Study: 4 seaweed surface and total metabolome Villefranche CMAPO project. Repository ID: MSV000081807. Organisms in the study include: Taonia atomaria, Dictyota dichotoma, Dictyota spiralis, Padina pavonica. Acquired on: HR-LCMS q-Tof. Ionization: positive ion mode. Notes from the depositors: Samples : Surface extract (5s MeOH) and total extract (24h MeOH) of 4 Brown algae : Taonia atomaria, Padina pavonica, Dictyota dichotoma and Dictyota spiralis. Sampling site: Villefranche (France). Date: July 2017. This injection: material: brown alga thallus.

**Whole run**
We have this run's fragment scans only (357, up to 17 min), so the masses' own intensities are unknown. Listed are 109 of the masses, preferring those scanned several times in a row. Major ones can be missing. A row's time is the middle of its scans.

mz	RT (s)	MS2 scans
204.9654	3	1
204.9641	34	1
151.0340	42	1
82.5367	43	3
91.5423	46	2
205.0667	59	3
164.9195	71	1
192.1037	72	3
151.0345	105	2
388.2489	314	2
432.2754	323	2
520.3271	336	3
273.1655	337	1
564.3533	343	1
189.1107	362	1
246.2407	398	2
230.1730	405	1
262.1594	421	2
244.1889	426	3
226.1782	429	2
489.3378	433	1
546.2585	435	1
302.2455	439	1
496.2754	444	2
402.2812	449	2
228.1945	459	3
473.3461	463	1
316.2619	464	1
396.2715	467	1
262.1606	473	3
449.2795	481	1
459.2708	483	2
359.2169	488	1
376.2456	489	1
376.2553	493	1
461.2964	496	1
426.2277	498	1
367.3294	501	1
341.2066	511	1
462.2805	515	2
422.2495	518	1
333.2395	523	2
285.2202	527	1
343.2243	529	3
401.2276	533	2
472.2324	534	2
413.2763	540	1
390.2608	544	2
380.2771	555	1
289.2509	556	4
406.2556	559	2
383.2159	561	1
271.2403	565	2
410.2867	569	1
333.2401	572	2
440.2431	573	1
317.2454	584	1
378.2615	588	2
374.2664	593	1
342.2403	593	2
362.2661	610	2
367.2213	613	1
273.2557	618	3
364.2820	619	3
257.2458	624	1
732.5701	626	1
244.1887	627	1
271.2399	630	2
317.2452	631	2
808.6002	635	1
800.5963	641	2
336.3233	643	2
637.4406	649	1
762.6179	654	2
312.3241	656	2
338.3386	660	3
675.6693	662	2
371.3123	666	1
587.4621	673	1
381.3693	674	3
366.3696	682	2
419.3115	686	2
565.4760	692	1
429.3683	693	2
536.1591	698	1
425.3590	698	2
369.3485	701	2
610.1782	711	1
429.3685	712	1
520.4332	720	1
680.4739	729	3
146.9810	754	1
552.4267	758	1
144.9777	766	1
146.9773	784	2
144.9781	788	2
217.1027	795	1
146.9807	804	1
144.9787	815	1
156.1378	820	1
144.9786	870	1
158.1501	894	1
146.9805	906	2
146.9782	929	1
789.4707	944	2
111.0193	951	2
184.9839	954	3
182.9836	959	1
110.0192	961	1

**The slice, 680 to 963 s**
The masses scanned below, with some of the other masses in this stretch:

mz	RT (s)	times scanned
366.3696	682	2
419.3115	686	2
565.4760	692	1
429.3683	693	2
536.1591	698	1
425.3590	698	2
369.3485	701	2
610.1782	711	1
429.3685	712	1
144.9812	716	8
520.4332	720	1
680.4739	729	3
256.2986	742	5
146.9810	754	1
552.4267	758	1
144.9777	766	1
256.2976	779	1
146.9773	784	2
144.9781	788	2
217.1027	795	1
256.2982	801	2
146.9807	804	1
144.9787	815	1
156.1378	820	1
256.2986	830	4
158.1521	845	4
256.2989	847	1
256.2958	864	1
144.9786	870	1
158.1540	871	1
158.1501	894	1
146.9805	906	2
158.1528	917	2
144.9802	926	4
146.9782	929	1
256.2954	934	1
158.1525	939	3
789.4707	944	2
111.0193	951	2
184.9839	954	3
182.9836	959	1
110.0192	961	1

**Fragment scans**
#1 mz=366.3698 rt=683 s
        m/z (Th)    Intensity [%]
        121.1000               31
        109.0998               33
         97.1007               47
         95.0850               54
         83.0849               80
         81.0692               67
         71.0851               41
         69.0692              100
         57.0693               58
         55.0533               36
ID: Ion C24H48NO+, likely [M+H]+ of C24H47NO; structure open. This scan alone may not settle the call. Estimated probability 0.89.
Peaks: 55.0533 C4H7+ | 57.0693 C4H9+ | 69.0692 C5H9+ | 71.0851 C5H11+ | 81.0692 C6H9+ | 83.0849 C6H11+ | 95.0850 C7H11+ | 97.1007 C7H13+ | 109.0998 C8H13+ | 121.1000 C9H13+

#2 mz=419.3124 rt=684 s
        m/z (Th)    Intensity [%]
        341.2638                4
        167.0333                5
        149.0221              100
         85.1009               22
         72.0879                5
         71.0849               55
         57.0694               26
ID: C26H43O4+ fits the precursor's mass; [M+H]+ of C26H42O4. Structure not assigned.
Peaks: 57.0694 C4H9+ | 71.0849 C5H11+ | 85.1009 C6H13+ | 149.0221 C8H5O3+ | 167.0333 C8H7O4+

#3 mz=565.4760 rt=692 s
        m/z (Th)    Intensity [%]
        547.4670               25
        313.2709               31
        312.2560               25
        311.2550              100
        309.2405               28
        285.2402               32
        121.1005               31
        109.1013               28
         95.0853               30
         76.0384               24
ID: Tentative composition C35H65O5+. Estimated probability 0.55.
Peaks: 95.0853 C7H11+ | 109.1013 C8H13+ | 121.1005 C9H13+ | 285.2402 C17H33O3+ | 309.2405 C19H33O3+ | 311.2550 C19H35O3+ | 313.2709 C19H37O3+ | 547.4670 C35H63O4+ (loss of H2O)

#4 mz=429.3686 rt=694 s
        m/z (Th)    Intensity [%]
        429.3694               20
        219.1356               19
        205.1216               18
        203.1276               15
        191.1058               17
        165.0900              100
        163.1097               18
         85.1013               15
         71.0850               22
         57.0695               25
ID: The ion is C29H49O2+. Estimated probability 0.99.
Ranked candidates: Cc1c(C)c2c(c(C)c1O)C=CC(C)(CCCC(C)CCCC(C)CCCC(C)C)O2 as [M+H]+ (0.12) | Tocopherylquinone, CC1=C(C)C(=O)C(CCC(C)(O)CCCC(C)CCCC(C)CCCC(C)C)=C(C)C1=O as [M+H-H2O]+ (0.09) | Cc1c(C)c2c(c(C)c1O)CCC(C)(CCCC(C)CCCC(C)CCCC(C)(C)O)O2 as [M+H-H2O]+ (0.04) | 13-hydroxy-alpha-tocopherol, Cc1c(C)c2c(c(C)c1O)CCC(C)(CCCC(C)CCCC(C)CCCC(C)CO)O2 as [M+H-H2O]+ (0.03) | other (0.72)
Peaks: 57.0695 C4H9+ | 71.0850 C5H11+ | 85.1013 C6H13+ | 165.0900 C10H13O2+ | 191.1058 C12H15O2+ | 205.1216 C13H17O2+ | 219.1356 C14H19O2+ | 429.3694 C29H49O2+ (precursor)

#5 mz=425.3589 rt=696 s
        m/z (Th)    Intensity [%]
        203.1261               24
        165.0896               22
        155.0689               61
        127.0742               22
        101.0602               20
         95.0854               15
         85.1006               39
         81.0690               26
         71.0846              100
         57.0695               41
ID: Ion C26H49O4+, likely [M+H]+ of C26H48O4; structure open. Estimated probability 0.88.
Ranked candidates for C26H48O4 [M+H]+: DINCH, CC(C)CCCCCCOC(=O)C1CCCCC1C(=O)OCCCCCCC(C)C (0.38) | CC(C)CCCCCCCCCCCCCCCOC(=O)C1CCCCC1C(=O)O (0.10) | other (0.52)
Peaks: 57.0695 C4H9+ | 71.0846 C5H11+ | 81.0690 C6H9+ | 85.1006 C6H13+ | 95.0854 C7H11+ | 127.0742 C7H11O2+ | 155.0689 C8H11O3+ | 165.0896 C10H13O2+ | 203.1261 C10H19O4+

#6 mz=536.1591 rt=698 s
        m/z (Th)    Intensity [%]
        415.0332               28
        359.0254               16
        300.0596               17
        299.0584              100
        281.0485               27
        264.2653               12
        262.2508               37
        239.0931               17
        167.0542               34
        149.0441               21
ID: No confident match or formula.

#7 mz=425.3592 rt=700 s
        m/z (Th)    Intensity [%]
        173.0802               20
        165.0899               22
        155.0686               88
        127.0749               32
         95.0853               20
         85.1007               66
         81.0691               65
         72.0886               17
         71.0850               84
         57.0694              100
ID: Ion C26H49O4+, likely [M+H]+ of C26H48O4; structure open. Estimated probability 0.91.
Ranked candidates for C26H48O4 [M+H]+: DINCH, CC(C)CCCCCCOC(=O)C1CCCCC1C(=O)OCCCCCCC(C)C (0.39) | CC(C)CCCCCCCCCCCCCCCOC(=O)C1CCCCC1C(=O)O (0.10) | other (0.51)
Peaks: 57.0694 C4H9+ | 71.0850 C5H11+ | 81.0691 C6H9+ | 85.1007 C6H13+ | 95.0853 C7H11+ | 127.0749 C7H11O2+ | 155.0686 C8H11O3+ | 165.0899 C10H13O2+ | 173.0802 C8H13O4+

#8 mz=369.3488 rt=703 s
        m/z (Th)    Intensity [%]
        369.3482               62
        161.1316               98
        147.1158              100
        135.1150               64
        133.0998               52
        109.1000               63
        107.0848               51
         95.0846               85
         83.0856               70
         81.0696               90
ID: The ion is C27H45+. Estimated probability 1.00. Likely class: Steroids and steroid derivatives.
Peaks: 81.0696 C6H9+ | 83.0856 C6H11+ | 95.0846 C7H11+ | 107.0848 C8H11+ | 109.1000 C8H13+ | 133.0998 C10H13+ | 147.1158 C11H15+ | 161.1316 C12H17+ | 369.3482 C27H45+ (precursor)

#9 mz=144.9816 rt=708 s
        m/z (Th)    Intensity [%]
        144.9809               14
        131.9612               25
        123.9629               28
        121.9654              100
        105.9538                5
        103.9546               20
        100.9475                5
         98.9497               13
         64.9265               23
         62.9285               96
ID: Likely inorganic or metal-containing ion. Estimated probability 0.80.

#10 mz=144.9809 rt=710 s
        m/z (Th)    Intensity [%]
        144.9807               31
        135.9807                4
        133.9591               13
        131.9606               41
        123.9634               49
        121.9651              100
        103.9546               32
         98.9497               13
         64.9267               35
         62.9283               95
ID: Likely inorganic or metal-containing ion. Estimated probability 0.80.

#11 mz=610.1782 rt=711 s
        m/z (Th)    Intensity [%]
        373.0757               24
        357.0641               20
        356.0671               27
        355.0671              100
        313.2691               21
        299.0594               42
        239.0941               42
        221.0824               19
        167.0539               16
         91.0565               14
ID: Likely siloxane background ion. Estimated probability 0.95.

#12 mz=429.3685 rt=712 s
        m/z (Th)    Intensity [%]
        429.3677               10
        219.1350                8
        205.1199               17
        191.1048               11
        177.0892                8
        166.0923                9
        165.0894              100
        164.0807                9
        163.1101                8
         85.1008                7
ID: Ion C29H49O2+, likely [M+H]+ of C29H48O2; structure open. Estimated probability 0.77.
Peaks: 85.1008 C6H13+ | 163.1101 C11H15O+ | 165.0894 C10H13O2+ | 177.0892 C11H13O2+ | 191.1048 C12H15O2+ | 429.3677 C29H49O2+ (precursor)

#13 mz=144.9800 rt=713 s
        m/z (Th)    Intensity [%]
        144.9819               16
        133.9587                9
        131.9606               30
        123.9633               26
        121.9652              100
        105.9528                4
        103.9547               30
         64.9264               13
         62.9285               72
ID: Likely inorganic or metal-containing ion. Estimated probability 0.80.

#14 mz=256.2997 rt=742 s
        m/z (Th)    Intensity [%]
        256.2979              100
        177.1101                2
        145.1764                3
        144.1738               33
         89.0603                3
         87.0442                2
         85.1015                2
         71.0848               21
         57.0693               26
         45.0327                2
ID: The ion is C17H38N+. Estimated probability 1.00. Likely class: Organonitrogen compounds.
Peaks: 57.0693 C4H9+ | 71.0848 C5H11+ | 85.1015 C6H13+ | 144.1738 C9H22N+ | 256.2979 C17H38N+ (precursor)

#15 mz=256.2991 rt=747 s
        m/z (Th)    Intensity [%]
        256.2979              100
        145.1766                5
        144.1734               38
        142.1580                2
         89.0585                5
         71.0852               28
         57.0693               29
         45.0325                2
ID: The ion is C17H38N+. Estimated probability 1.00.
Peaks: 57.0693 C4H9+ | 71.0852 C5H11+ | 142.1580 C9H20N+ | 144.1734 C9H22N+ | 256.2979 C17H38N+ (precursor)

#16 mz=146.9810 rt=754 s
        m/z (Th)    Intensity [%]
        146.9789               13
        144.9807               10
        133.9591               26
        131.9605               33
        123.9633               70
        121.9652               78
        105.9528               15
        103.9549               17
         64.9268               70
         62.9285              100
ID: Likely inorganic or metal-containing ion. Estimated probability 0.80.

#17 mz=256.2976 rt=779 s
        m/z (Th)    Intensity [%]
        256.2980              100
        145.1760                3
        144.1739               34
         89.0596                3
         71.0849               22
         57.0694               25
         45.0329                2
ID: The ion is C17H38N+. Estimated probability 1.00.
Peaks: 57.0694 C4H9+ | 71.0849 C5H11+ | 144.1739 C9H22N+ | 256.2980 C17H38N+ (precursor)

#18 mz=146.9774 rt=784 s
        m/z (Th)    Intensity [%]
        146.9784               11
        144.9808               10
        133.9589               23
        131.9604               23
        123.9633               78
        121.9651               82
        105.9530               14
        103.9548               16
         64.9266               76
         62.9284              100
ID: Likely inorganic or metal-containing ion. Estimated probability 0.80.

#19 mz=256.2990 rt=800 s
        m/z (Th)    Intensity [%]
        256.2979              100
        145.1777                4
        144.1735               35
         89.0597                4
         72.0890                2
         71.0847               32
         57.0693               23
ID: The ion is C17H38N+. Estimated probability 1.00. Likely class: Organonitrogen compounds.
Peaks: 57.0693 C4H9+ | 71.0847 C5H11+ | 144.1735 C9H22N+ | 256.2979 C17H38N+ (precursor)

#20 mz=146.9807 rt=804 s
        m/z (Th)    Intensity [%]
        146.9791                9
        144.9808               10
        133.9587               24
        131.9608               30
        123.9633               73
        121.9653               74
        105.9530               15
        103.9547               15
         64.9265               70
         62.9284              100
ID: Likely inorganic or metal-containing ion. Estimated probability 0.80.

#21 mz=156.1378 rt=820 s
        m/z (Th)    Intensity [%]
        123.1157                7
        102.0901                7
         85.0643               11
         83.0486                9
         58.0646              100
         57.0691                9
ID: Likely Triacetonamine, CC1(C)CC(=O)CC(C)(C)N1 (C9H17NO, [M+H]+). Estimated probability 0.82.
Ranked candidates for C9H17NO [M+H]+: Triacetonamine, CC1(C)CC(=O)CC(C)(C)N1 (0.82) | other (0.18)
Peaks: 57.0691 C4H9+ (loss of C5H9NO) | 58.0646 C3H8N+ (loss of C6H10O) | 83.0486 C5H7O+ (loss of C4H11N) | 85.0643 C5H9O+ (loss of C4H9N) | 102.0901 C5H12NO+ (loss of C4H6)

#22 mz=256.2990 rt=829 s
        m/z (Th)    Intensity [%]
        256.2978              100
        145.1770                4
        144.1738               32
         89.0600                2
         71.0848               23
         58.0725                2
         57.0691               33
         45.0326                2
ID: The ion is C17H38N+. Estimated probability 1.00. Likely class: Organonitrogen compounds.
Peaks: 57.0691 C4H9+ | 71.0848 C5H11+ | 144.1738 C9H22N+ | 256.2978 C17H38N+ (precursor)

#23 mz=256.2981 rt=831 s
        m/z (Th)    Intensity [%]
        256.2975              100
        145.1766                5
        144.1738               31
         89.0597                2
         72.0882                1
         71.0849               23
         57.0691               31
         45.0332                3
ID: The ion is C17H38N+. Estimated probability 1.00. Likely class: Organonitrogen compounds.
Peaks: 57.0691 C4H9+ | 71.0849 C5H11+ | 144.1738 C9H22N+ | 256.2975 C17H38N+ (precursor)

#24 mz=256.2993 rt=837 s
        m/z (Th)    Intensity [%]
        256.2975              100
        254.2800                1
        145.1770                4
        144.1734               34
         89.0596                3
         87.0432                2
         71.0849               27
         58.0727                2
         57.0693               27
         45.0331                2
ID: The ion is C17H38N+. Estimated probability 1.00.
Peaks: 57.0693 C4H9+ | 71.0849 C5H11+ | 144.1734 C9H22N+ | 256.2975 C17H38N+ (precursor)

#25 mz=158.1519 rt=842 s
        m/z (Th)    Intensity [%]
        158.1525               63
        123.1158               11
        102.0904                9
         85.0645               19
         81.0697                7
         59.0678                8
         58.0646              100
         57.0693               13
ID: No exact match. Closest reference: 1,2,2,6,6-Pentamethylpiperidin-4-ol, CN1C(C)(C)CC(O)CC1(C)C ([M+H]+ 172.1696), shifted by -14.0157 (-CH2). That gives C9H19NO ([M+H]+). Likely change: one CH2 fewer (demethylated form or lower homolog).
Peaks: 57.0693 C4H9+ | 58.0646 C3H8N+ | 81.0697 C6H9+ | 85.0645 C5H9O+ (loss of C4H11N) | 102.0904 C5H12NO+ (loss of C4H8) | 158.1525 C9H20NO+ (precursor)

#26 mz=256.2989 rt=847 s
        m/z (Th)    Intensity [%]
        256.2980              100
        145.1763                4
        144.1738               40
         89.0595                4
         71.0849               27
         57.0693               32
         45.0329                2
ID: The ion is C17H38N+. Estimated probability 1.00.
Peaks: 57.0693 C4H9+ | 71.0849 C5H11+ | 144.1738 C9H22N+ | 256.2980 C17H38N+ (precursor)

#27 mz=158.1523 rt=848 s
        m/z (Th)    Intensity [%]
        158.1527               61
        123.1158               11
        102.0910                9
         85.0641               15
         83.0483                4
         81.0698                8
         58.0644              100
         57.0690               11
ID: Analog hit: 1,2,2,6,6-Pentamethylpiperidin-4-ol | CN1C(C)(C)CC(O)CC1(C)C | [M+H]+ | delta -14.0157 | -CH2. That gives C9H19NO ([M+H]+). Likely change: one CH2 fewer (demethylated form or lower homolog).
Peaks: 57.0690 C4H9+ | 58.0644 C3H8N+ | 81.0698 C6H9+ | 85.0641 C5H9O+ (loss of C4H11N) | 102.0910 C5H12NO+ (loss of C4H8) | 158.1527 C9H20NO+ (precursor)

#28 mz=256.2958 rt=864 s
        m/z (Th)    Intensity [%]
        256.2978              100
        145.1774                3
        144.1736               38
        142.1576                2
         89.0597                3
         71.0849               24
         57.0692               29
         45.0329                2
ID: The ion is C17H38N+. Estimated probability 1.00. Likely class: Organonitrogen compounds.
Peaks: 57.0692 C4H9+ | 71.0849 C5H11+ | 142.1576 C9H20N+ | 144.1736 C9H22N+ | 256.2978 C17H38N+ (precursor)

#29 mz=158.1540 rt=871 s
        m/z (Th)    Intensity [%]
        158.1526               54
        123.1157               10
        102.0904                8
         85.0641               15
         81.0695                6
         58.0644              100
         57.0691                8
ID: Fragments with one fitting formula: 58.0644 C3H8N+, 57.0691 C4H9+.

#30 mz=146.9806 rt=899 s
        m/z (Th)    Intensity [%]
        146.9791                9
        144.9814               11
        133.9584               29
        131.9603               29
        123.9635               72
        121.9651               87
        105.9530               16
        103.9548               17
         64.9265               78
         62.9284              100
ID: Likely inorganic or metal-containing ion. Estimated probability 0.80.

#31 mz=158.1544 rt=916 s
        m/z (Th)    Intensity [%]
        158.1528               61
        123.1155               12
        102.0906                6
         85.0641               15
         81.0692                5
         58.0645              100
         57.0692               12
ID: Fragments with one fitting formula: 58.0645 C3H8N+, 57.0692 C4H9+.

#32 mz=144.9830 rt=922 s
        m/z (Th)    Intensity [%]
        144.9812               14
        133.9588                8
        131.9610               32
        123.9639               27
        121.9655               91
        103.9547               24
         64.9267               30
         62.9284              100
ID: Likely inorganic or metal-containing ion. Estimated probability 0.80.

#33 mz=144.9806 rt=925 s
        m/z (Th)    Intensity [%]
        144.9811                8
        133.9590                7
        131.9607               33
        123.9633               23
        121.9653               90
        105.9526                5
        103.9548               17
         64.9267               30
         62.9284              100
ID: Likely inorganic or metal-containing ion. Estimated probability 0.80.

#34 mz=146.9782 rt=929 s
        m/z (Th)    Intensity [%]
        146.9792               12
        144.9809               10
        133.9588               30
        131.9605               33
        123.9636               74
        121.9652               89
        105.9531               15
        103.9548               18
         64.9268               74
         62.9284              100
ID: Likely inorganic or metal-containing ion. Estimated probability 0.80.

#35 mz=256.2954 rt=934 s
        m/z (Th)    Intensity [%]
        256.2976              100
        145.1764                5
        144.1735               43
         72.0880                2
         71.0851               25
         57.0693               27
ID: Tentative composition C17H38N+. Estimated probability 0.80.
Peaks: 57.0693 C4H9+ | 71.0851 C5H11+ | 144.1735 C9H22N+ | 256.2976 C17H38N+ (precursor)

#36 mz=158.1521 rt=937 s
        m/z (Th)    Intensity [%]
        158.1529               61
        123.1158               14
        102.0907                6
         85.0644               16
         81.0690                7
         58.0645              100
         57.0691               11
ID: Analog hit: 1,2,2,6,6-Pentamethylpiperidin-4-ol | CN1C(C)(C)CC(O)CC1(C)C | [M+H]+ | delta -14.0157 | -CH2. That gives C9H19NO ([M+H]+). Most simply one CH2 fewer (demethylated form or lower homolog), position undetermined.
Peaks: 57.0691 C4H9+ | 58.0645 C3H8N+ | 81.0690 C6H9+ | 85.0644 C5H9O+ (loss of C4H11N) | 102.0907 C5H12NO+ (loss of C4H8) | 158.1529 C9H20NO+ (precursor)

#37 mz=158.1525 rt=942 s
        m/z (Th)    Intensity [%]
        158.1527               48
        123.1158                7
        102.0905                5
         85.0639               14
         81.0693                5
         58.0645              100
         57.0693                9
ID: [M+H]+ of C9H19NO; a weak lead is 2,2,6,6-Tetramethyl-4-piperidinol, CC1(C)CC(O)CC(C)(C)N1 or something close to it. Estimated probability 0.52.
Ranked candidates for C9H19NO [M+H]+: 2,2,6,6-Tetramethyl-4-piperidinol, CC1(C)CC(O)CC(C)(C)N1 (0.44) | other (0.56)
Peaks: 57.0693 C4H9+ | 58.0645 C3H8N+ | 81.0693 C6H9+ | 85.0639 C5H9O+ (loss of C4H11N) | 102.0905 C5H12NO+ (loss of C4H8) | 158.1527 C9H20NO+ (precursor)

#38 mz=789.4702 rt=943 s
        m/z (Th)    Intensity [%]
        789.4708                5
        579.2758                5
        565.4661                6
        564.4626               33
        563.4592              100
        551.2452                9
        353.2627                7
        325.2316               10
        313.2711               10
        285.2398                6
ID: Tentative composition C39H74NaO12S+. This ion alone may not settle the call. Estimated probability 0.54.
Peaks: 285.2398 C17H33O3+ | 313.2711 C19H37O3+ | 325.2316 C17H34NaO4+ | 353.2627 C19H38NaO4+ | 551.2452 C23H44NaO11S+ | 579.2758 C25H48NaO11S+ | 789.4708 C39H74NaO12S+ (precursor)

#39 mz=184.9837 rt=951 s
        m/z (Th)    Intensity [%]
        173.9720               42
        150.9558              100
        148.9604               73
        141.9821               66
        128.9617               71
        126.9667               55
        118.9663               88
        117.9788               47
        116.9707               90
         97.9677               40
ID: Likely inorganic or metal-containing ion. Estimated probability 0.80.

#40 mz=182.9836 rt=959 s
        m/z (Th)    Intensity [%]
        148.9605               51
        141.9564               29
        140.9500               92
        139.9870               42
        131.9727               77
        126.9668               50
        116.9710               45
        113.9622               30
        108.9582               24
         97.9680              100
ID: Likely inorganic or metal-containing ion. Estimated probability 0.65.

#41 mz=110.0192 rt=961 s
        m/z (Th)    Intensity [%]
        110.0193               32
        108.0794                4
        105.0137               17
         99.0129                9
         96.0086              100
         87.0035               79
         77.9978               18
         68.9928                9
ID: Likely inorganic or metal-containing ion. This scan alone may not settle the call. Estimated probability 0.90.

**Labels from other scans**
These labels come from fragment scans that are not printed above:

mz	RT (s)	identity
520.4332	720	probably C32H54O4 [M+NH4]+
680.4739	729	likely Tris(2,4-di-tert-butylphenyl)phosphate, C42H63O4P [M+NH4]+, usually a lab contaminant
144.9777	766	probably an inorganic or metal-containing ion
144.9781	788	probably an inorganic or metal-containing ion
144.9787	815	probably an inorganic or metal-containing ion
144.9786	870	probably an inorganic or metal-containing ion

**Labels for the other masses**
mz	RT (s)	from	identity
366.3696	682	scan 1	probably C24H47NO [M+H]+
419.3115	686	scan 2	probably C26H42O4 [M+H]+
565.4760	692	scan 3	tentatively C35H65O5+
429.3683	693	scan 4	C29H49O2+
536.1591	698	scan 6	unassigned
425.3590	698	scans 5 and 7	probably C26H48O4 [M+H]+
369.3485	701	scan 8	C27H45+
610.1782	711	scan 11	probably a siloxane background ion
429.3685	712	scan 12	probably C29H48O2 [M+H]+
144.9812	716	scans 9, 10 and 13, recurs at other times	probably an inorganic or metal-containing ion (perhaps background, or a peak's tail)
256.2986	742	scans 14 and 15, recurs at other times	C17H38N+ (perhaps background, or a peak's tail)
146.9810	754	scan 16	probably an inorganic or metal-containing ion
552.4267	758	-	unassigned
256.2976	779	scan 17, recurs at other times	C17H38N+ (perhaps background, or a peak's tail)
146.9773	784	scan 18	probably an inorganic or metal-containing ion
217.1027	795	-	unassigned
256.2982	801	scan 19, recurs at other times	C17H38N+ (perhaps background, or a peak's tail)
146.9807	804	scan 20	probably an inorganic or metal-containing ion
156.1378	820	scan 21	likely Triacetonamine, C9H17NO [M+H]+, usually a lab contaminant
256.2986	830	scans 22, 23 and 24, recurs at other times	C17H38N+ (perhaps background, or a peak's tail)
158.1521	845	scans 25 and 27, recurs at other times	probably C9H19NO [M+H]+ (perhaps background, or a peak's tail)
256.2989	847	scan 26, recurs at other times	C17H38N+ (perhaps background, or a peak's tail)
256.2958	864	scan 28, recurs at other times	C17H38N+ (perhaps background, or a peak's tail)
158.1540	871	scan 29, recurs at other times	unassigned (perhaps background, or a peak's tail)
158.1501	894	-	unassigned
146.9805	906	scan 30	probably an inorganic or metal-containing ion
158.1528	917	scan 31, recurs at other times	unassigned (perhaps background, or a peak's tail)
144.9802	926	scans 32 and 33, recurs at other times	probably an inorganic or metal-containing ion (perhaps background, or a peak's tail)
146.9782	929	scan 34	probably an inorganic or metal-containing ion
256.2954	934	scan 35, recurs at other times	tentatively C17H38N+ (perhaps background, or a peak's tail)
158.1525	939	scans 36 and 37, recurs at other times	tentatively 2,2,6,6-Tetramethyl-4-piperidinol or an isomer, C9H19NO [M+H]+, usually a lab contaminant (perhaps background, or a peak's tail)
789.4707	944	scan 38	tentatively C39H74NaO12S+
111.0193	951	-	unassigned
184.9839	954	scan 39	probably an inorganic or metal-containing ion
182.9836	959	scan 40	probably an inorganic or metal-containing ion
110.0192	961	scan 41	probably an inorganic or metal-containing ion